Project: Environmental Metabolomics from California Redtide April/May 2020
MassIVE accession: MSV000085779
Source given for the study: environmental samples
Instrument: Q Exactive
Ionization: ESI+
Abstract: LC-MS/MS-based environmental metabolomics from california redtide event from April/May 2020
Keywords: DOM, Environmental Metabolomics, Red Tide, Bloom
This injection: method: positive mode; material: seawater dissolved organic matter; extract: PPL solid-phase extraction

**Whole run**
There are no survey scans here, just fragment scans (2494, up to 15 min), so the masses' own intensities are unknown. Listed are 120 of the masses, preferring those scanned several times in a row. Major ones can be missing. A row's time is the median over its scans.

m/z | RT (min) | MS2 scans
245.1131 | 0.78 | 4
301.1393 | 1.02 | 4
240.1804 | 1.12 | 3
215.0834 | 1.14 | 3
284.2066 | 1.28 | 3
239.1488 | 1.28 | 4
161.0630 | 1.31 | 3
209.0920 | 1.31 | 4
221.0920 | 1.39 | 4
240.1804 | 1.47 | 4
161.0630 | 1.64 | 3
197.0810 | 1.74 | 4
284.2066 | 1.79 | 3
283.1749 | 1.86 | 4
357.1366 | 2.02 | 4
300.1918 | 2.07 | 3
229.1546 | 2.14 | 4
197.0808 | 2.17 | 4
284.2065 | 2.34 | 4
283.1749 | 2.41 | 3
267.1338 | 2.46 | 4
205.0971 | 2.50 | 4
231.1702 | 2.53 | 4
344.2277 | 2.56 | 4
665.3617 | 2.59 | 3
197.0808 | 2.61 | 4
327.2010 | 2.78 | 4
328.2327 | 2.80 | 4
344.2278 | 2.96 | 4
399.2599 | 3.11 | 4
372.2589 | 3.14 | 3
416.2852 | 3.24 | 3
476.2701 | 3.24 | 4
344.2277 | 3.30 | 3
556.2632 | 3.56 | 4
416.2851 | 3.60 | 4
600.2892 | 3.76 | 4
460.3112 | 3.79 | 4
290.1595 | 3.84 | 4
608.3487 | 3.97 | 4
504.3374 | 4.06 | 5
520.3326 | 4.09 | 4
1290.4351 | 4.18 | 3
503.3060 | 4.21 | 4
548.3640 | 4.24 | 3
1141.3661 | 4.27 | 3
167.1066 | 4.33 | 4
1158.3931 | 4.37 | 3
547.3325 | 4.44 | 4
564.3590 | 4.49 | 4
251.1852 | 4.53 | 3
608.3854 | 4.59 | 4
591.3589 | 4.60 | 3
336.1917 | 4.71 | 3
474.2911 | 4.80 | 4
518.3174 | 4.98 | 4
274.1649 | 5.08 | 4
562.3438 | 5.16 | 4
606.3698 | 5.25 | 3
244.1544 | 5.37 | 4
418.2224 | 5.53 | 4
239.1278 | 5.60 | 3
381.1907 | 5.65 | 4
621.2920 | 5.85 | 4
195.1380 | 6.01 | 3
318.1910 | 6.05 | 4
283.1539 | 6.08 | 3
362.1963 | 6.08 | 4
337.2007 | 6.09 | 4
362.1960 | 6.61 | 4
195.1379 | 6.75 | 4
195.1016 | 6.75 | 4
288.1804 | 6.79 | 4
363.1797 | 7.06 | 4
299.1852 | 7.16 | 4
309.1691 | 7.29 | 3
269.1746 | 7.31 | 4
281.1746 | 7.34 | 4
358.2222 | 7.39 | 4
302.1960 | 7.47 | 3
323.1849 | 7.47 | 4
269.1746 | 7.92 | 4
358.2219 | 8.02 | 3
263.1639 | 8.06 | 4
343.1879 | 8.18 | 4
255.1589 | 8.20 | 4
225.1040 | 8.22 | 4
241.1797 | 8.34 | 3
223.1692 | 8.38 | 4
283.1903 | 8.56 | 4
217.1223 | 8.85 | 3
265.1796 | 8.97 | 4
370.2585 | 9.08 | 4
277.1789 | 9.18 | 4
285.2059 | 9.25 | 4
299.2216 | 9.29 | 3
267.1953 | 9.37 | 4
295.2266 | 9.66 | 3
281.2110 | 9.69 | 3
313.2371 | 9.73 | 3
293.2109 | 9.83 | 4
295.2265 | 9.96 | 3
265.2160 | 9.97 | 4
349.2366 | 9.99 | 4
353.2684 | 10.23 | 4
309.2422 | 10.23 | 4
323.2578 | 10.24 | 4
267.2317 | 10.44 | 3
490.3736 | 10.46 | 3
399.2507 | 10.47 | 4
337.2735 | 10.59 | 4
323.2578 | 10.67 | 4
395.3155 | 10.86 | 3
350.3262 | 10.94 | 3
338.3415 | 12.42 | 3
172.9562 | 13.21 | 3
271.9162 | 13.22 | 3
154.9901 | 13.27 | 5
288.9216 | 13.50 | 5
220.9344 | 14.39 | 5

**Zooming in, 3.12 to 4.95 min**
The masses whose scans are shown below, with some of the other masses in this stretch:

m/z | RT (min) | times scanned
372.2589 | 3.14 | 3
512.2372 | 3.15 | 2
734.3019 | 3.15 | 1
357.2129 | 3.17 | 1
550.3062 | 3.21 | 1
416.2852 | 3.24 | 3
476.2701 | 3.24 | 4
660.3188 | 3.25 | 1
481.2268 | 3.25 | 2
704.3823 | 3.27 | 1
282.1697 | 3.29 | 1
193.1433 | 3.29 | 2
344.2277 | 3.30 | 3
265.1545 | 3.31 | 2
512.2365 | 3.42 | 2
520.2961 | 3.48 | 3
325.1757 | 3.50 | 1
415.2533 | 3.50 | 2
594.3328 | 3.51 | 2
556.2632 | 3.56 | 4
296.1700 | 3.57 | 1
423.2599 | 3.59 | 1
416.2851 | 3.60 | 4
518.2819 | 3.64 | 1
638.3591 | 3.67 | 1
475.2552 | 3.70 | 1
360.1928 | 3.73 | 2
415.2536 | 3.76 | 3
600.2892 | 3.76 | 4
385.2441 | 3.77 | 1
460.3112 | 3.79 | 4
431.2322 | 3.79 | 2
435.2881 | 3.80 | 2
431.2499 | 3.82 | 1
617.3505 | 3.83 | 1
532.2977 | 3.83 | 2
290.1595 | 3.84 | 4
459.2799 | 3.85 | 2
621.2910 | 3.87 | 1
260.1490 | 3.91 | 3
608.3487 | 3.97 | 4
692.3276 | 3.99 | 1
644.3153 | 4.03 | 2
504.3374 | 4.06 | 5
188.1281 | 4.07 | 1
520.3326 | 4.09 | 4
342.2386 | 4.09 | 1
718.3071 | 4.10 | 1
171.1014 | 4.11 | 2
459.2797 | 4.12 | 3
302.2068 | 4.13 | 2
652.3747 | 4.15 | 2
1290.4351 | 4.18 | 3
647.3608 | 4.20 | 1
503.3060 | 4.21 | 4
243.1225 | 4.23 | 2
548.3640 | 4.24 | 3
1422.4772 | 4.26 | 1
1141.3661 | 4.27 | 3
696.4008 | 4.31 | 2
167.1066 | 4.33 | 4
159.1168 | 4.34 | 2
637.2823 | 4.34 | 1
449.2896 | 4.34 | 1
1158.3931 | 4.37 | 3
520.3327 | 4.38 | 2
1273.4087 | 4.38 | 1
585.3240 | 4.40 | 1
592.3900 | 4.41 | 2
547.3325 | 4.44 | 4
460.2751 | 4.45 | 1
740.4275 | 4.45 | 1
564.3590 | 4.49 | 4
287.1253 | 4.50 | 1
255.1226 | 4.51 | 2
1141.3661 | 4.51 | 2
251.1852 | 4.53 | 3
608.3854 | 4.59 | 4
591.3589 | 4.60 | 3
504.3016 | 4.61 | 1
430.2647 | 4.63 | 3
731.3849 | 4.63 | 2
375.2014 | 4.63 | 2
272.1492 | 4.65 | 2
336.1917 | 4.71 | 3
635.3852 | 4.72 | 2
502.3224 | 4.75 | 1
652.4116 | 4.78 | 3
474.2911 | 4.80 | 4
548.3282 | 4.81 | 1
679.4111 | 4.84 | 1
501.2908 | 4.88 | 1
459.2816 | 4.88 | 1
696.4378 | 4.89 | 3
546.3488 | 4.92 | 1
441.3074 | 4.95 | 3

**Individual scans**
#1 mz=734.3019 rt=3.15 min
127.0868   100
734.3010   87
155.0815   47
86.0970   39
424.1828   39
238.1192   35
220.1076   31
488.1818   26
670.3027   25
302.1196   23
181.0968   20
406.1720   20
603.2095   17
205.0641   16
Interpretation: Small ions: 155.0815 C7H11N2O2+, 127.0868 C6H11N2O+, 86.0970 C5H12N+. No confident formula. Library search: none.

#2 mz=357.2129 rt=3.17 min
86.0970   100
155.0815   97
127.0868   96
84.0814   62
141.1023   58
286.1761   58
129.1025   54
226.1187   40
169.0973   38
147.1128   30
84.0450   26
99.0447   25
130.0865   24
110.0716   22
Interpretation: Tentative formulas, best first: C16H29N4O5+, score 0.80. If right, neutral C16H28N4O5, [M+H]+. If C16H29N4O5+: assigned ions: 286.1761 C13H24N3O4+, 226.1187 C10H16N3O3+, 169.0973 C8H13N2O2+, 155.0815 C7H11N2O2+, 147.1128 C6H15N2O2+, 141.1023 C7H13N2O+, 130.0865 C6H12NO2+, 129.1025 C6H13N2O+, 127.0868 C6H11N2O+, 110.0716 C5H8N3+, 99.0447 C5H7O2+, 86.0970 C5H12N+, 84.0814 C5H10N+, 84.0450 C4H6NO+. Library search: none.

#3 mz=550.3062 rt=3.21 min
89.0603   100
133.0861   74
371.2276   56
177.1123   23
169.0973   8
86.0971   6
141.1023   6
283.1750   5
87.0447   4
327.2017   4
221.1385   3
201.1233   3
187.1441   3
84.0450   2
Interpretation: Likely formula C22H44O14 ([M+NH4]+, ion C22H48NO14+). Class: Organooxygen compounds.
Chance of each structure for C22H44O14 [M+NH4]+:
- OCCOCCOCCOCCOCCOCCOCCOCCOC1OC(CO)C(O)C(O)C1O (in silico): 0.20
- other: 0.80
Annotated peaks:
- 87.0447 C4H7O2+
- 89.0603 C4H9O2+
- 177.1123 C8H17O4+
- 283.1750 C12H27O7+
- 371.2276 C16H35O9+

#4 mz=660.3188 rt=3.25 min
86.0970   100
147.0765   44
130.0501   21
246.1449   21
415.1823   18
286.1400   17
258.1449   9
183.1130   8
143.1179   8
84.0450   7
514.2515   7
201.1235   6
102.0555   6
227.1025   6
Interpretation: Tentative composition C27H46N7O12+.
Chance of each structure for C27H45N7O12 [M+H]+:
- CC(C)CC(N)C(=O)NC(CC(=O)O)C(=O)NC(CC(C)C)C(=O)NCC(=O)NC(CC(=O)O)C(=O)NC(CCC(N)=O)C(=O)O (in silico): 0.11
- other: 0.89
Annotated peaks:
- 84.0450 C4H6NO+
- 86.0970 C5H12N+
- 102.0555 C4H8NO2+
- 130.0501 C5H8NO3+
- 143.1179 C7H15N2O+
- 147.0765 C5H11N2O3+
- 183.1130 C9H15N2O2+
- 201.1235 C9H17N2O3+
- 227.1025 C10H15N2O4+
- 246.1449 C10H20N3O4+
- 258.1449 C11H20N3O4+
- 286.1400 C12H20N3O5+
- 514.2515 C22H36N5O9+

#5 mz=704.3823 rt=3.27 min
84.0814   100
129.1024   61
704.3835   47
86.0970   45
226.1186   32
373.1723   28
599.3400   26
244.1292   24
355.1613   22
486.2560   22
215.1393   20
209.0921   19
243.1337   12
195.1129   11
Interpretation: Likely formula C30H53N7O12 ([M+H]+, ion C30H54N7O12+).
Annotated peaks:
- 84.0814 C5H10N+
- 86.0970 C5H12N+
- 129.1024 C6H13N2O+
- 195.1129 C10H15N2O2+
- 209.0921 C10H13N2O3+
- 215.1393 C10H19N2O3+
- 226.1186 C10H16N3O3+
- 243.1337 C11H19N2O4+
- 244.1292 C10H18N3O4+
- 599.3400 C27H47N6O9+
- 704.3835 C30H54N7O12+ (precursor)

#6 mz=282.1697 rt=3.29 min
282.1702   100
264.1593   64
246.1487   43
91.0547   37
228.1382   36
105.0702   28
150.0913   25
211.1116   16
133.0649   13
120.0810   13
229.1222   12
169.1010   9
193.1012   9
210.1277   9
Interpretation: Likely formula C15H23NO4 ([M+H]+, ion C15H24NO4+).
Annotated peaks:
- 91.0547 C7H7+
- 105.0702 C8H9+
- 120.0810 C8H10N+
- 133.0649 C9H9O+
- 150.0913 C9H12NO+
- 169.1010 C13H13+
- 193.1012 C15H13+
- 210.1277 C15H16N+
- 211.1116 C15H15O+
- 228.1382 C15H18NO+ (loss of 3 H2O)
- 229.1222 C15H17O2+ (loss of 2 H2O + NH3)
- 246.1487 C15H20NO2+ (loss of 2 H2O)
- 264.1593 C15H22NO3+ (loss of H2O)
- 282.1702 C15H24NO4+ (precursor)

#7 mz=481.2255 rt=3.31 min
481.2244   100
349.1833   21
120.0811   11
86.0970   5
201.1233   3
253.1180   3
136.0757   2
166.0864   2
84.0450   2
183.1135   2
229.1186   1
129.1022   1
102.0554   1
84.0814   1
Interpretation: Neutral losses: C5H8O4 to 349.1833. Small ions: 136.0757 C8H10NO+, 129.1022 C6H13N2O+, 120.0811 C8H10N+, 102.0554 C4H8NO2+, 86.0970 C5H12N+, 84.0814 C5H10N+, 84.0450 C4H6NO+. No confident formula. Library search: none.

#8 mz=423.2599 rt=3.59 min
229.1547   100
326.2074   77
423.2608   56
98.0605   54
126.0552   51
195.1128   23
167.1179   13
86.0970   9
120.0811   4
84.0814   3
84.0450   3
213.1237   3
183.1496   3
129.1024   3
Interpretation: Likely formula C21H34N4O5 ([M+H]+, ion C21H35N4O5+).
Chance of each structure for C21H34N4O5 [M+H]+:
- CCC(C)C(NC(=O)C1CCCN1C(=O)C1CCCN1C(=O)C1CCCN1)C(=O)O (in silico): 0.14
- CC(C)CC(NC(=O)C1CCCN1C(=O)C1CCCN1C(=O)C1CCCN1)C(=O)O (in silico): 0.07
- other: 0.79
Annotated peaks:
- 86.0970 C5H12N+
- 98.0605 C5H8NO+
- 126.0552 C6H8NO2+
- 167.1179 C9H15N2O+
- 195.1128 C10H15N2O2+
- 229.1547 C11H21N2O3+
- 326.2074 C16H28N3O4+ (loss of C5H7NO)
- 423.2608 C21H35N4O5+ (precursor)

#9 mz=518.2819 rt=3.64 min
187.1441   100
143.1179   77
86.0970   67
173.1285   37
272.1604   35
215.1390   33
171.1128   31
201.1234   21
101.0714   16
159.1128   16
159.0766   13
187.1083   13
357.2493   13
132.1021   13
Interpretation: Likely formula C22H39N5O9 ([M+H]+, ion C22H40N5O9+).
Annotated peaks:
- 86.0970 C5H12N+
- 101.0714 C4H9N2O+
- 132.1021 C6H14NO2+
- 143.1179 C7H15N2O+
- 159.0766 C6H11N2O3+
- 159.1128 C7H15N2O2+
- 171.1128 C8H15N2O2+
- 173.1285 C8H17N2O2+
- 187.1083 C8H15N2O3+
- 187.1441 C9H19N2O2+
- 201.1234 C9H17N2O3+
- 215.1390 C10H19N2O3+
- 272.1604 C12H22N3O4+

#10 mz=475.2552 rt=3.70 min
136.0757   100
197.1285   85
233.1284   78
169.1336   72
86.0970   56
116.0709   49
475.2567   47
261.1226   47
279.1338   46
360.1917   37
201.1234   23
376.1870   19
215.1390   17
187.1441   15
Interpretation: Likely formula C24H34N4O6 ([M+H]+, ion C24H35N4O6+). Class: Polypeptides.
Chance of each structure for C24H34N4O6 [M+H]+:
- CC(C)C(N)C(=O)N1CCCC1C(=O)NC(Cc1ccc(O)cc1)C(=O)N1CCCC1C(=O)O (in silico): 0.23
- other: 0.77
Annotated peaks:
- 86.0970 C5H12N+
- 116.0709 C5H10NO2+
- 136.0757 C8H10NO+
- 169.1336 C9H17N2O+
- 187.1441 C9H19N2O2+
- 197.1285 C10H17N2O2+
- 201.1234 C9H17N2O3+
- 215.1390 C10H19N2O3+
- 233.1284 C13H17N2O2+
- 279.1338 C14H19N2O4+
- 360.1917 C19H26N3O4+
- 376.1870 C19H26N3O5+ (loss of C5H9NO)
- 475.2567 C24H35N4O6+ (precursor)

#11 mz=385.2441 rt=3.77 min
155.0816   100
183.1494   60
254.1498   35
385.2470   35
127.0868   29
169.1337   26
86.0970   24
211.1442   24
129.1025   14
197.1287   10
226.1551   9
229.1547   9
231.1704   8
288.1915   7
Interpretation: Likely formula C18H32N4O5 ([M+H]+, ion C18H33N4O5+). Class: Polypeptides.
Annotated peaks:
- 86.0970 C5H12N+
- 127.0868 C6H11N2O+
- 129.1025 C6H13N2O+
- 155.0816 C7H11N2O2+
- 169.1337 C9H17N2O+
- 183.1494 C10H19N2O+
- 197.1287 C10H17N2O2+
- 211.1442 C11H19N2O2+
- 226.1551 C11H20N3O2+
- 229.1547 C11H21N2O3+
- 231.1704 C11H23N2O3+
- 254.1498 C12H20N3O3+
- 288.1915 C13H26N3O4+ (loss of C5H7NO)
- 385.2470 C18H33N4O5+ (precursor)

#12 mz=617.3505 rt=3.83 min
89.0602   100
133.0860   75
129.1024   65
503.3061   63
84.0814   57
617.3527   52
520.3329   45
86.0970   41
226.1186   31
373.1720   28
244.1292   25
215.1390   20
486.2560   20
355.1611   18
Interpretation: Likely formula C27H48N6O10 ([M+H]+, ion C27H49N6O10+).
Annotated peaks:
- 84.0814 C5H10N+
- 86.0970 C5H12N+
- 89.0602 C4H9O2+
- 129.1024 C6H13N2O+
- 215.1390 C10H19N2O3+
- 226.1186 C10H16N3O3+
- 244.1292 C10H18N3O4+
- 373.1720 C15H25N4O7+
- 486.2560 C21H36N5O8+
- 503.3061 C18H43N6O10+
- 617.3527 C27H49N6O10+ (precursor)

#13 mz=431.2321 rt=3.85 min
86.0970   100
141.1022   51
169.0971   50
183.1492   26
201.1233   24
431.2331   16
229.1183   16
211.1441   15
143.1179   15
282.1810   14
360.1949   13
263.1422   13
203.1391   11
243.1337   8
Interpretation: Likely formula C19H34N4O5S ([M+H]+, ion C19H35N4O5S+). Class: Polypeptides.
Chance of each structure for C19H34N4O5S [M+H]+:
- CSCCC(NC(=O)C(CC(C)C)NC(=O)C1CCCN1C(=O)C(C)N)C(=O)O (in silico): 0.10
- CCC(C)C(NC(=O)C1CCCN1C(=O)C(C)N)C(=O)NC(CCSC)C(=O)O (in silico): 0.03
- other: 0.87
Annotated peaks:
- 86.0970 C5H12N+
- 141.1022 C7H13N2O+
- 143.1179 C7H15N2O+
- 169.0971 C8H13N2O2+
- 183.1492 C10H19N2O+
- 201.1233 C9H17N2O3+
- 203.1391 C9H19N2O3+
- 211.1441 C11H19N2O2+
- 229.1183 C10H17N2O4+
- 243.1337 C11H19N2O4+
- 263.1422 C11H23N2O3S+
- 282.1810 C14H24N3O3+
- 431.2331 C19H35N4O5S+ (precursor)

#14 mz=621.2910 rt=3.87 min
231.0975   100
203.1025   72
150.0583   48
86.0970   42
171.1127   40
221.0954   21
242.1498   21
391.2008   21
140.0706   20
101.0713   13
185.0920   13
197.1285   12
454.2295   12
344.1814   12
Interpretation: Likely formula C25H44N6O10S ([M+H]+, ion C25H45N6O10S+).
Annotated peaks:
- 86.0970 C5H12N+
- 101.0713 C4H9N2O+
- 140.0706 C7H10NO2+
- 150.0583 C5H12NO2S+
- 171.1127 C8H15N2O2+
- 185.0920 C8H13N2O3+
- 197.1285 C10H17N2O2+
- 203.1025 C8H15N2O4+
- 221.0954 C8H17N2O3S+
- 231.0975 C9H15N2O5+
- 242.1498 C11H20N3O3+
- 391.2008 C16H31N4O5S+

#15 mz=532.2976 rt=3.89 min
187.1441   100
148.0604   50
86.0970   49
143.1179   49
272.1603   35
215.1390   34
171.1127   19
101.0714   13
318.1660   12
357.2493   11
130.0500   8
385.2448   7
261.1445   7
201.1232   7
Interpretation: Likely formula C23H41N5O9 ([M+H]+, ion C23H42N5O9+).
Annotated peaks:
- 86.0970 C5H12N+
- 101.0714 C4H9N2O+
- 130.0500 C5H8NO3+
- 143.1179 C7H15N2O+
- 148.0604 C5H10NO4+
- 171.1127 C8H15N2O2+
- 187.1441 C9H19N2O2+
- 201.1232 C9H17N2O3+
- 215.1390 C10H19N2O3+
- 261.1445 C11H21N2O5+
- 272.1603 C12H22N3O4+
- 318.1660 C13H24N3O6+

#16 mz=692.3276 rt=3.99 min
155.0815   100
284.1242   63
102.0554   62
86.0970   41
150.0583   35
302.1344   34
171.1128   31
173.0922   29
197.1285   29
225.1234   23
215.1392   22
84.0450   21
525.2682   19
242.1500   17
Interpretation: Small ions: 173.0922 C7H13N2O3+, 171.1128 C8H15N2O2+, 155.0815 C7H11N2O2+, 102.0554 C4H8NO2+, 86.0970 C5H12N+, 84.0450 C4H6NO+. No confident formula. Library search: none.

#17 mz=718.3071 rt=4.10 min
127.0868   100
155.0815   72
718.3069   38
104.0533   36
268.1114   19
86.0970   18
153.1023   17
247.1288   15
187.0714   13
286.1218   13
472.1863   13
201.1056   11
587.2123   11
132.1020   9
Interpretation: Small ions: 155.0815 C7H11N2O2+, 153.1023 C8H13N2O+, 132.1020 C6H14NO2+, 127.0868 C6H11N2O+, 86.0970 C5H12N+. No confident formula. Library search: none.

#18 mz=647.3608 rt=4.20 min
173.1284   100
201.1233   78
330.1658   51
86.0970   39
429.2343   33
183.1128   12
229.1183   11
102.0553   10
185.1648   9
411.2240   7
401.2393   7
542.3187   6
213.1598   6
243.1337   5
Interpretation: Likely formula C28H50N6O11 ([M+H]+, ion C28H51N6O11+).
Annotated peaks:
- 86.0970 C5H12N+
- 102.0553 C4H8NO2+
- 173.1284 C8H17N2O2+
- 183.1128 C9H15N2O2+
- 185.1648 C10H21N2O+
- 201.1233 C9H17N2O3+
- 213.1598 C11H21N2O2+
- 229.1183 C10H17N2O4+
- 243.1337 C11H19N2O4+
- 542.3187 C25H44N5O8+

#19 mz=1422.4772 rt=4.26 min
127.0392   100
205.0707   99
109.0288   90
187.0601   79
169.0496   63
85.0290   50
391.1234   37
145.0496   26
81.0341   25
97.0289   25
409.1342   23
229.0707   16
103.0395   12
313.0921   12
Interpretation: Small ions: 145.0496 C6H9O4+, 127.0392 C6H7O3+, 109.0288 C6H5O2+, 103.0395 C4H7O3+, 97.0289 C5H5O2+, 85.0290 C4H5O2+, 81.0341 C5H5O+. No confident formula. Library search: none.

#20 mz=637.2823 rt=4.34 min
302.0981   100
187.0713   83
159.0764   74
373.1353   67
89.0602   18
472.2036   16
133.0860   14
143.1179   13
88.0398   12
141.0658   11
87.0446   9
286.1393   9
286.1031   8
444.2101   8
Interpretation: Likely formula C28H40N6O11 ([M+H]+, ion C28H41N6O11+).
Chance of each structure for C28H40N6O11 [M+H]+:
- CC(NC(=O)C(N)CC(=O)O)C(=O)NC(CC(=O)O)C(=O)NC(C)C(=O)NC(C(=O)NC(Cc1ccccc1)C(=O)O)C(C)C (in silico): 0.12
- other: 0.88
Annotated peaks:
- 87.0446 C4H7O2+
- 88.0398 C3H6NO2+
- 89.0602 C4H9O2+
- 141.0658 C6H9N2O2+
- 143.1179 C7H15N2O+
- 159.0764 C6H11N2O3+
- 187.0713 C7H11N2O4+
- 286.1031 C11H16N3O6+
- 302.0981 C11H16N3O7+
- 373.1353 C14H21N4O8+
- 444.2101 C18H30N5O8+
- 472.2036 C19H30N5O9+

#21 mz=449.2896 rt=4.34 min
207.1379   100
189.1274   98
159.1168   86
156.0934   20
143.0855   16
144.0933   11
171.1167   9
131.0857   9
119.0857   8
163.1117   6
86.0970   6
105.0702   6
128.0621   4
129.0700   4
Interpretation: Composition C26H41O6+; not identified further.
Annotated peaks:
- 105.0702 C8H9+
- 119.0857 C9H11+
- 129.0700 C10H9+
- 131.0857 C10H11+
- 143.0855 C11H11+
- 144.0933 C11H12+•
- 156.0934 C12H12+•
- 159.1168 C12H15+
- 163.1117 C11H15O+
- 171.1167 C13H15+
- 189.1274 C13H17O+
- 207.1379 C13H19O2+

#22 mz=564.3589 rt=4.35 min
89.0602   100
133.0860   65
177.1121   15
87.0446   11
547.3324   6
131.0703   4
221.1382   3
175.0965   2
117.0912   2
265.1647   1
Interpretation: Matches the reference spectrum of dodecaethylene glycol. Formula C24H50O13, ion [M+NH4]+, structure OCCOCCOCCOCCOCCOCCOCCOCCOCCOCCOCCOCCO. Regioisomers cannot be ruled out by MS2.
Annotated peaks:
- 87.0446 C4H7O2+
- 89.0602 C4H9O2+ from *CCOCCO
- 117.0912 C6H13O2+
- 131.0703 C6H11O3+
- 175.0965 C8H15O4+
- 177.1121 C8H17O4+ from *CCOCCOCCOCCO
- 221.1382 C10H21O5+ from *CCOCCOCCOCCOCCO
- 265.1647 C12H25O6+ from *CCOCCOCCOCCOCCOCCO
- 547.3324 C24H51O13+ (loss of NH3)

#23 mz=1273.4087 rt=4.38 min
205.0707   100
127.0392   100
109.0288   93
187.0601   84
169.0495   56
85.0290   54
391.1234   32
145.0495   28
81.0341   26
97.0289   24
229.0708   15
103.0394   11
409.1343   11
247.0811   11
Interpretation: Small ions: 145.0495 C6H9O4+, 127.0392 C6H7O3+, 109.0288 C6H5O2+, 103.0394 C4H7O3+, 97.0289 C5H5O2+, 85.0290 C4H5O2+, 81.0341 C5H5O+. No confident formula. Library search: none.

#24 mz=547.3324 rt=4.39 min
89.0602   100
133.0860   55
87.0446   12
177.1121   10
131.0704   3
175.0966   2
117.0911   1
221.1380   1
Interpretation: Elutes with scan 22, and the two masses fit one molecule, C24H50O13, as [M+NH4]+ there and [M+H]+ here. The ion is then C24H51O13+.
Annotated peaks:
- 87.0446 C4H7O2+
- 89.0602 C4H9O2+
- 177.1121 C8H17O4+

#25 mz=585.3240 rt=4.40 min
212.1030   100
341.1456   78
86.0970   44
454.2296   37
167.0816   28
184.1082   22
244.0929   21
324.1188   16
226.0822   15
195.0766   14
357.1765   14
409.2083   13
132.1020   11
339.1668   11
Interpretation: Likely formula C26H44N6O9 ([M+H]+, ion C26H45N6O9+).
Annotated peaks:
- 86.0970 C5H12N+
- 132.1020 C6H14NO2+
- 167.0816 C8H11N2O2+
- 184.1082 C8H14N3O2+
- 195.0766 C9H11N2O3+
- 212.1030 C9H14N3O3+
- 226.0822 C9H12N3O4+
- 244.0929 C9H14N3O5+
- 339.1668 C15H23N4O5+
- 341.1456 C14H21N4O6+
- 409.2083 C19H29N4O6+
- 454.2296 C20H32N5O7+

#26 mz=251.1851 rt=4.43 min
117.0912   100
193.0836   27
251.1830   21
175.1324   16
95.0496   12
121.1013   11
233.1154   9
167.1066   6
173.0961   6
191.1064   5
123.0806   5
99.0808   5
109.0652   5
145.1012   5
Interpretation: Likely formula C12H26O5 ([M+H]+, ion C12H27O5+).
Chance of each structure for C12H26O5 [M+H]+:
- Tetrapropylene glycol, CC(O)COC(C)COC(C)COC(C)CO: 0.16
- 3-[3-[3-(3-hydroxypropoxy)propoxy]propoxy]propan-1-ol, OCCCOCCCOCCCOCCCO: 0.07
- CC(O)COC(C)COCC(C)OCC(C)O: 0.06
- CC(O)COCC(C)OC(C)COCC(C)O: 0.04
- other: 0.67
Annotated peaks:
- 95.0496 C6H7O+
- 99.0808 C6H11O+
- 109.0652 C7H9O+
- 117.0912 C6H13O2+
- 167.1066 C10H15O2+
- 175.1324 C9H19O3+ (loss of C3H8O2)
- 251.1830 C12H27O5+ (precursor)

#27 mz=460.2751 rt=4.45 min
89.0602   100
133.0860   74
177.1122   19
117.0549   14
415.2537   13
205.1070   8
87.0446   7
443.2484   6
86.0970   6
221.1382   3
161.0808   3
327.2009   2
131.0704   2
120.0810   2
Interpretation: Likely formula C19H38O11 ([M+NH4]+, ion C19H42NO11+).
Chance of each structure for C19H38O11 [M+NH4]+:
- O=COCCOCCOCCOCCOCCOCCOCCOCCOCCO (in silico): 0.18
- O=C(O)CCOCCOCCOCCOCCOCCOCCOCCOCCO: 0.12
- other: 0.70
Annotated peaks:
- 87.0446 C4H7O2+
- 89.0602 C4H9O2+
- 117.0549 C5H9O3+
- 177.1122 C8H17O4+
- 205.1070 C9H17O5+
- 415.2537 C18H39O10+ (loss of CH3NO)
- 443.2484 C19H39O11+ (loss of NH3)

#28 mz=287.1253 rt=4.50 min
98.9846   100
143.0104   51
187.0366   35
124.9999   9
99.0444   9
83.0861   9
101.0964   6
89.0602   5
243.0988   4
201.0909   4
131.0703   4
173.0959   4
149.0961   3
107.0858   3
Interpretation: Likely formula C10H23O7P ([M+H]+, ion C10H24O7P+).
Chance of each structure for C10H23O7P [M+H]+:
- O=P(OCCO)(OCCO)OCCCCCCO (in silico): 0.06
- CCCCOCCOP(=O)(OCCO)OCCO (in silico): 0.05
- other: 0.89
Annotated peaks:
- 83.0861 C6H11+
- 89.0602 C4H9O2+
- 98.9846 H4O4P+
- 99.0444 C5H7O2+
- 101.0964 C6H13O+
- 124.9999 C2H6O4P+
- 143.0104 C2H8O5P+
- 187.0366 C4H12O6P+
- 243.0988 C8H20O6P+ (loss of C2H4O)

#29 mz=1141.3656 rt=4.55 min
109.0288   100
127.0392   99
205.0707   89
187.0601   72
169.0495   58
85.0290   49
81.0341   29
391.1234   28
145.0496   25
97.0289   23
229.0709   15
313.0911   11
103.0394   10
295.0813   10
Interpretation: Small ions: 145.0496 C6H9O4+, 127.0392 C6H7O3+, 109.0288 C6H5O2+, 103.0394 C4H7O3+, 97.0289 C5H5O2+, 85.0290 C4H5O2+, 81.0341 C5H5O+. No confident formula. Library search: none.

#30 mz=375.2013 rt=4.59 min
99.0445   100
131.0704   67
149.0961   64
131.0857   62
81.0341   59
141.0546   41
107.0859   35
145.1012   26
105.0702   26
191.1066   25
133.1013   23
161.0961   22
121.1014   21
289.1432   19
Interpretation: Tentative composition C18H31O8+.
Annotated peaks:
- 81.0341 C5H5O+
- 99.0445 C5H7O2+
- 105.0702 C8H9+
- 107.0859 C8H11+
- 131.0704 C6H11O3+
- 131.0857 C10H11+
- 141.0546 C7H9O3+
- 145.1012 C11H13+
- 149.0961 C10H13O+
- 161.0961 C11H13O+
- 191.1066 C12H15O2+
- 289.1432 C17H21O4+

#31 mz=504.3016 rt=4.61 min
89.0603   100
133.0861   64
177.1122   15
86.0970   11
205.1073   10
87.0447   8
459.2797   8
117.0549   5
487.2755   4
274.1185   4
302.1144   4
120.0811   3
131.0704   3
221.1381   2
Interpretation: Likely formula C21H42O12 ([M+NH4]+, ion C21H46NO12+).
Chance of each structure for C21H42O12 [M+NH4]+:
- O=C(O)CCOCCOCCOCCOCCOCCOCCOCCOCCOCCO: 0.15
- COC(=O)COCCOCCOCCOCCOCCOCCOCCOCCOCCO: 0.07
- other: 0.78
Annotated peaks:
- 87.0447 C4H7O2+
- 89.0603 C4H9O2+
- 117.0549 C5H9O3+
- 177.1122 C8H17O4+
- 205.1073 C9H17O5+
- 459.2797 C20H43O11+ (loss of CH3NO)
- 487.2755 C21H43O12+ (loss of NH3)

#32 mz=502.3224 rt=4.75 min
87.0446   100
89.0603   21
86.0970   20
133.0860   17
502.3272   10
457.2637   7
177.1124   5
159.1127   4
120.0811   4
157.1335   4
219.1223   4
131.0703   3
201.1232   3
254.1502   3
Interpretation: Likely formula C22H44O11 ([M+NH4]+, ion C22H48NO11+).
Chance of each structure:
- CCOCCOCCOCCOCCOCCOCCOCCOCCOCCOC(C)=O as [M+NH4]+: 0.42
- NCCOCCOCCOCCOCCOCCOCCOCCOCCOCCOCCO as [M+H]+: 0.20
- CC(C)(C)OC(=O)COCCOCCOCCOCCOCCOCCOCCOCCO as [M+NH4]+: 0.04
- C=COCCOCCOCCOCCOCCOCCOCCOCCOCCOCCO as [M+NH4]+: 0.04
- other: 0.30
Annotated peaks:
- 87.0446 C4H7O2+
- 89.0603 C4H9O2+
- 177.1124 C8H17O4+
- 502.3272 C22H48NO11+ (precursor)

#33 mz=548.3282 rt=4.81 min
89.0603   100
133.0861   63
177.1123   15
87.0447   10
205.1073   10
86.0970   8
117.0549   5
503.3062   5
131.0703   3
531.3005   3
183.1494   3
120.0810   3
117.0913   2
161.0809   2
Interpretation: Likely formula C23H46O13 ([M+NH4]+, ion C23H50NO13+).
Chance of each structure for C23H46O13 [M+NH4]+:
- O=C(O)CCOCCOCCOCCOCCOCCOCCOCCOCCOCCOCCO: 0.20
- COC(=O)COCCOCCOCCOCCOCCOCCOCCOCCOCCOCCO: 0.12
- O=COCCOCCOCCOCCOCCOCCOCCOCCOCCOCCOCCO (in silico): 0.11
- other: 0.57
Annotated peaks:
- 87.0447 C4H7O2+
- 89.0603 C4H9O2+
- 117.0549 C5H9O3+
- 177.1123 C8H17O4+
- 205.1073 C9H17O5+
- 503.3062 C22H47O12+ (loss of CH3NO)

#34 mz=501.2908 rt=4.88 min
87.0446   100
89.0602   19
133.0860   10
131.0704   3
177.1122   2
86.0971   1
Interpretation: Composition C22H45O12+; not identified further.
Annotated peaks:
- 87.0446 C4H7O2+
- 89.0602 C4H9O2+

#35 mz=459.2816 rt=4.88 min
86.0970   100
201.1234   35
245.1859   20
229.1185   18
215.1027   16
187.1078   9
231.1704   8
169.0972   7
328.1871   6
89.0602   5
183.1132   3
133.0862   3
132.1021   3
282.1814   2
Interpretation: Likely formula C21H38N4O7 ([M+H]+, ion C21H39N4O7+).
Annotated peaks:
- 86.0970 C5H12N+
- 89.0602 C4H9O2+
- 169.0972 C8H13N2O2+
- 187.1078 C8H15N2O3+
- 201.1234 C9H17N2O3+
- 215.1027 C9H15N2O4+
- 229.1185 C10H17N2O4+
- 231.1704 C11H23N2O3+
- 245.1859 C12H25N2O3+
- 328.1871 C15H26N3O5+

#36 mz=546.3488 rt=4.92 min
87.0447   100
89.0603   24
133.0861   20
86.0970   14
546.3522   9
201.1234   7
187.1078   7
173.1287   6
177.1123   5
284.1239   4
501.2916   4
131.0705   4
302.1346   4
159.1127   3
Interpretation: Likely formula C24H48O12 ([M+NH4]+, ion C24H52NO12+).
Chance of each structure:
- C=COCCOCCOCCOCCOCCOCCOCCOCCOCCOCCOCCO as [M+NH4]+: 0.28
- NCCOCCOCCOCCOCCOCCOCCOCCOCCOCCOCCOCCO as [M+H]+: 0.19
- CCOCCOCCOCCOCCOCCOCCOCCOCCOCCOCCOC(C)=O as [M+NH4]+: 0.08
- OCCOCCOCCOCCOCCOCCNCCOCCOCCOCCOCCOCCO as [M+H]+: 0.04
- other: 0.41
Annotated peaks:
- 87.0447 C4H7O2+
- 89.0603 C4H9O2+
- 177.1123 C8H17O4+
- 501.2916 C22H45O12+ (loss of C2H7N)
- 546.3522 C24H52NO12+ (precursor)

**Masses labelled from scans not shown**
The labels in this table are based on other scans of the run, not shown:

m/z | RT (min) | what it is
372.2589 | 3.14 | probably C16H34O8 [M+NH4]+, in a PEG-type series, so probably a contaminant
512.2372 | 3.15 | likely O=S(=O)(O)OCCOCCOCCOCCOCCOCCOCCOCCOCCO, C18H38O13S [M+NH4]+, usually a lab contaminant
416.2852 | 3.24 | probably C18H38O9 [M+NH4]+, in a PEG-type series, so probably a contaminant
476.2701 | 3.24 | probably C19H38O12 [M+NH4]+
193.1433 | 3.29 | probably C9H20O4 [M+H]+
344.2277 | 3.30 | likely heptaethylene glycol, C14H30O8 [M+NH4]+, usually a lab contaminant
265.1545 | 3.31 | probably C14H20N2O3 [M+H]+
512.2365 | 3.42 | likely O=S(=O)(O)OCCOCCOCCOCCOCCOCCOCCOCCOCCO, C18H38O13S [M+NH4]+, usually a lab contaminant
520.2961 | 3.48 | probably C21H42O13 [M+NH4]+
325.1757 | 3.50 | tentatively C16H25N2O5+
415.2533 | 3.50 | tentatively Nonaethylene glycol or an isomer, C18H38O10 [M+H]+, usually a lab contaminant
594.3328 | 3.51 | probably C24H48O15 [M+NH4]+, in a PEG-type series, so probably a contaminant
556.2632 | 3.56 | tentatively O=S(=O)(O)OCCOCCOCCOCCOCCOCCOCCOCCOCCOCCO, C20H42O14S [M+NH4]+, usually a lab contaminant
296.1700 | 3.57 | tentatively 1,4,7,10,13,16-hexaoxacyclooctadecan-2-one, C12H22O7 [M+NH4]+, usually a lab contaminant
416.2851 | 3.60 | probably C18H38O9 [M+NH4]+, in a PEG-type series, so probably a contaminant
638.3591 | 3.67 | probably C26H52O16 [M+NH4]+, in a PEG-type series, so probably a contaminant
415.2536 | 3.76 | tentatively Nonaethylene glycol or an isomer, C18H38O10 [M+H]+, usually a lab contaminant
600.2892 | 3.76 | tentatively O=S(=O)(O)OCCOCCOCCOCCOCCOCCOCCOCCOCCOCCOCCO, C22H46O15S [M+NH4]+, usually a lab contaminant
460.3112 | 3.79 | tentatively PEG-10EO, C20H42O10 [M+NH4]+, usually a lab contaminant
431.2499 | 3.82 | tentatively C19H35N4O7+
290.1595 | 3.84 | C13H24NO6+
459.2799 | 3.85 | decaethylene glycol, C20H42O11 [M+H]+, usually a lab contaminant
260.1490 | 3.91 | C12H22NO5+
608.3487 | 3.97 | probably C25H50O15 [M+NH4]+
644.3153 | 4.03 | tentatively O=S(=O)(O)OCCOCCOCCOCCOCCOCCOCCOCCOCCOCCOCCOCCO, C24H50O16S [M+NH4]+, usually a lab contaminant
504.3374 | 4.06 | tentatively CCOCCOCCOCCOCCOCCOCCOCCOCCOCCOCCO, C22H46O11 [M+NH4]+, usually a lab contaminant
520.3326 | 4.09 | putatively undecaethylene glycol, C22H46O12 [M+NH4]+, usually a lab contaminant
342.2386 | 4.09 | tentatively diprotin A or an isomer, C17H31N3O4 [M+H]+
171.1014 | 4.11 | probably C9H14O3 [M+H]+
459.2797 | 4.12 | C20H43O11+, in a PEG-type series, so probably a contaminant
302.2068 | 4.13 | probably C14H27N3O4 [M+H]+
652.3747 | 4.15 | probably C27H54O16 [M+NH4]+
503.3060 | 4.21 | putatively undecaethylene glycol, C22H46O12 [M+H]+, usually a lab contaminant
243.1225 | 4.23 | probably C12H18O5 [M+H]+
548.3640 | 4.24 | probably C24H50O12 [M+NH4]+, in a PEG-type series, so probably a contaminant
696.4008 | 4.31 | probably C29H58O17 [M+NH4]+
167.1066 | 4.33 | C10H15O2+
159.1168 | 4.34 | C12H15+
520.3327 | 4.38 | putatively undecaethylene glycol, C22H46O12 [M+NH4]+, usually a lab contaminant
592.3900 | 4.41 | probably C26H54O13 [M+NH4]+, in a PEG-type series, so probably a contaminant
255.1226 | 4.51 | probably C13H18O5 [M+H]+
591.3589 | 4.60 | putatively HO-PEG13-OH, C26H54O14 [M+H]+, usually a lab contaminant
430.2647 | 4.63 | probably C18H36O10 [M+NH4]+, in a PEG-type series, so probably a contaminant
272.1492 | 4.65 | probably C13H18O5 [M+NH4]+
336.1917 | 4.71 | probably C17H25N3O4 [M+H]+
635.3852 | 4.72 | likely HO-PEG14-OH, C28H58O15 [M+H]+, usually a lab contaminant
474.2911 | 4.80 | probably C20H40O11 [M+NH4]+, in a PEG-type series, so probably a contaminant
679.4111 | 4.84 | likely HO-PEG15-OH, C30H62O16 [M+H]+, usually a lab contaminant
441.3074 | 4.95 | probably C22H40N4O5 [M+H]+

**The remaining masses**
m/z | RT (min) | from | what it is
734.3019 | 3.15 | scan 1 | no label
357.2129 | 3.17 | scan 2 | no label
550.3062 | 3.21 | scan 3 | probably C22H44O14 [M+NH4]+, in a PEG-type series, so probably a contaminant
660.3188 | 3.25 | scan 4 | tentatively C27H46N7O12+
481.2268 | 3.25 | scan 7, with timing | probably [M+Na]+ of the molecule that gives 476.2701 (C19H38O12)
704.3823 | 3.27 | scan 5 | probably C30H53N7O12 [M+H]+
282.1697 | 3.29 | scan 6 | probably C15H23NO4 [M+H]+
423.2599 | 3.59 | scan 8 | probably C21H34N4O5 [M+H]+
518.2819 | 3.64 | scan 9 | probably C22H39N5O9 [M+H]+
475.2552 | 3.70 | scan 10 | probably C24H34N4O6 [M+H]+
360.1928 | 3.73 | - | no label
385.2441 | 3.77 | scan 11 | probably C18H32N4O5 [M+H]+
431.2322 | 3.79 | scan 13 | probably C19H34N4O5S [M+H]+
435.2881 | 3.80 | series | probably a PEG-type polymer or detergent, one of a series 44.026 Da apart in neutral mass
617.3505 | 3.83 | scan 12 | probably C27H48N6O10 [M+H]+
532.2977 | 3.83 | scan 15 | probably C23H41N5O9 [M+H]+
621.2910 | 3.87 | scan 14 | probably C25H44N6O10S [M+H]+
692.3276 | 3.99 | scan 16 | no label
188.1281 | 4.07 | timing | probably [M+NH4]+ of the molecule that gives 171.1014 (C9H14O3)
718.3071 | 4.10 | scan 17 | no label
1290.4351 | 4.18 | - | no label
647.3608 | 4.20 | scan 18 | probably C28H50N6O11 [M+H]+
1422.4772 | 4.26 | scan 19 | no label
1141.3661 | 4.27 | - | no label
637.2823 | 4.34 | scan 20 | probably C28H40N6O11 [M+H]+
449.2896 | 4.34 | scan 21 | C26H41O6+
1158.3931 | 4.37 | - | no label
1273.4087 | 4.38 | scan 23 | no label
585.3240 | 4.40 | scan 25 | probably C26H44N6O9 [M+H]+
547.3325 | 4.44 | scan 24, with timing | probably [M+H]+ of the molecule that gives 564.3590 (putatively dodecaethylene glycol), usually a lab contaminant
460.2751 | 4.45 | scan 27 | probably C19H38O11 [M+NH4]+
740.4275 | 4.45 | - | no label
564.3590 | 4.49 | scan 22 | putatively dodecaethylene glycol, C24H50O13 [M+NH4]+, usually a lab contaminant
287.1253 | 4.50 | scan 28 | probably C10H23O7P [M+H]+
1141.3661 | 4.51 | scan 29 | no label
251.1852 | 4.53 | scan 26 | probably C12H26O5 [M+H]+
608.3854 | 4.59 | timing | probably [M+NH4]+ of the molecule that gives 591.3589 (putatively HO-PEG13-OH), usually a lab contaminant
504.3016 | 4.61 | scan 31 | probably C21H42O12 [M+NH4]+
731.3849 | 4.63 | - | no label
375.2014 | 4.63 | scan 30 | tentatively C18H31O8+
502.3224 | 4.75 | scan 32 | probably C22H44O11 [M+NH4]+
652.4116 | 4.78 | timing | probably [M+NH4]+ of the molecule that gives 635.3852 (likely HO-PEG14-OH), usually a lab contaminant
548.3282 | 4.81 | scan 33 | probably C23H46O13 [M+NH4]+
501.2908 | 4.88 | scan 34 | C22H45O12+
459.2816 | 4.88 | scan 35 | probably C21H38N4O7 [M+H]+
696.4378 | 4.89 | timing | probably [M+NH4]+ of the molecule that gives 679.4111 (likely HO-PEG15-OH), usually a lab contaminant
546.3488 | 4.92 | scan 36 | probably C24H48O12 [M+NH4]+

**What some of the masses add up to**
- At 3.24 min, 2 masses probably come from one molecule, C19H38O12: 476.2701 [M+NH4]+ and 481.2268 [M+Na]+.
- At 4.11 min, 2 masses probably come from one molecule, C9H14O3: 171.1014 [M+H]+ and 188.1281 [M+NH4]+.
- At 4.49 min, 2 masses probably come from one molecule, putatively dodecaethylene glycol (C24H50O13), usually a lab contaminant: 564.3590 [M+NH4]+ and 547.3325 [M+H]+.
- At 4.60 min, 2 masses probably come from one molecule, putatively HO-PEG13-OH (C26H54O14), usually a lab contaminant: 591.3589 [M+H]+ and 608.3854 [M+NH4]+.
- At 4.72 min, 2 masses probably come from one molecule, likely HO-PEG14-OH (C28H58O15), usually a lab contaminant: 635.3852 [M+H]+ and 652.4116 [M+NH4]+.
- At 4.84 min, 2 masses probably come from one molecule, likely HO-PEG15-OH (C30H62O16), usually a lab contaminant: 679.4111 [M+H]+ and 696.4378 [M+NH4]+.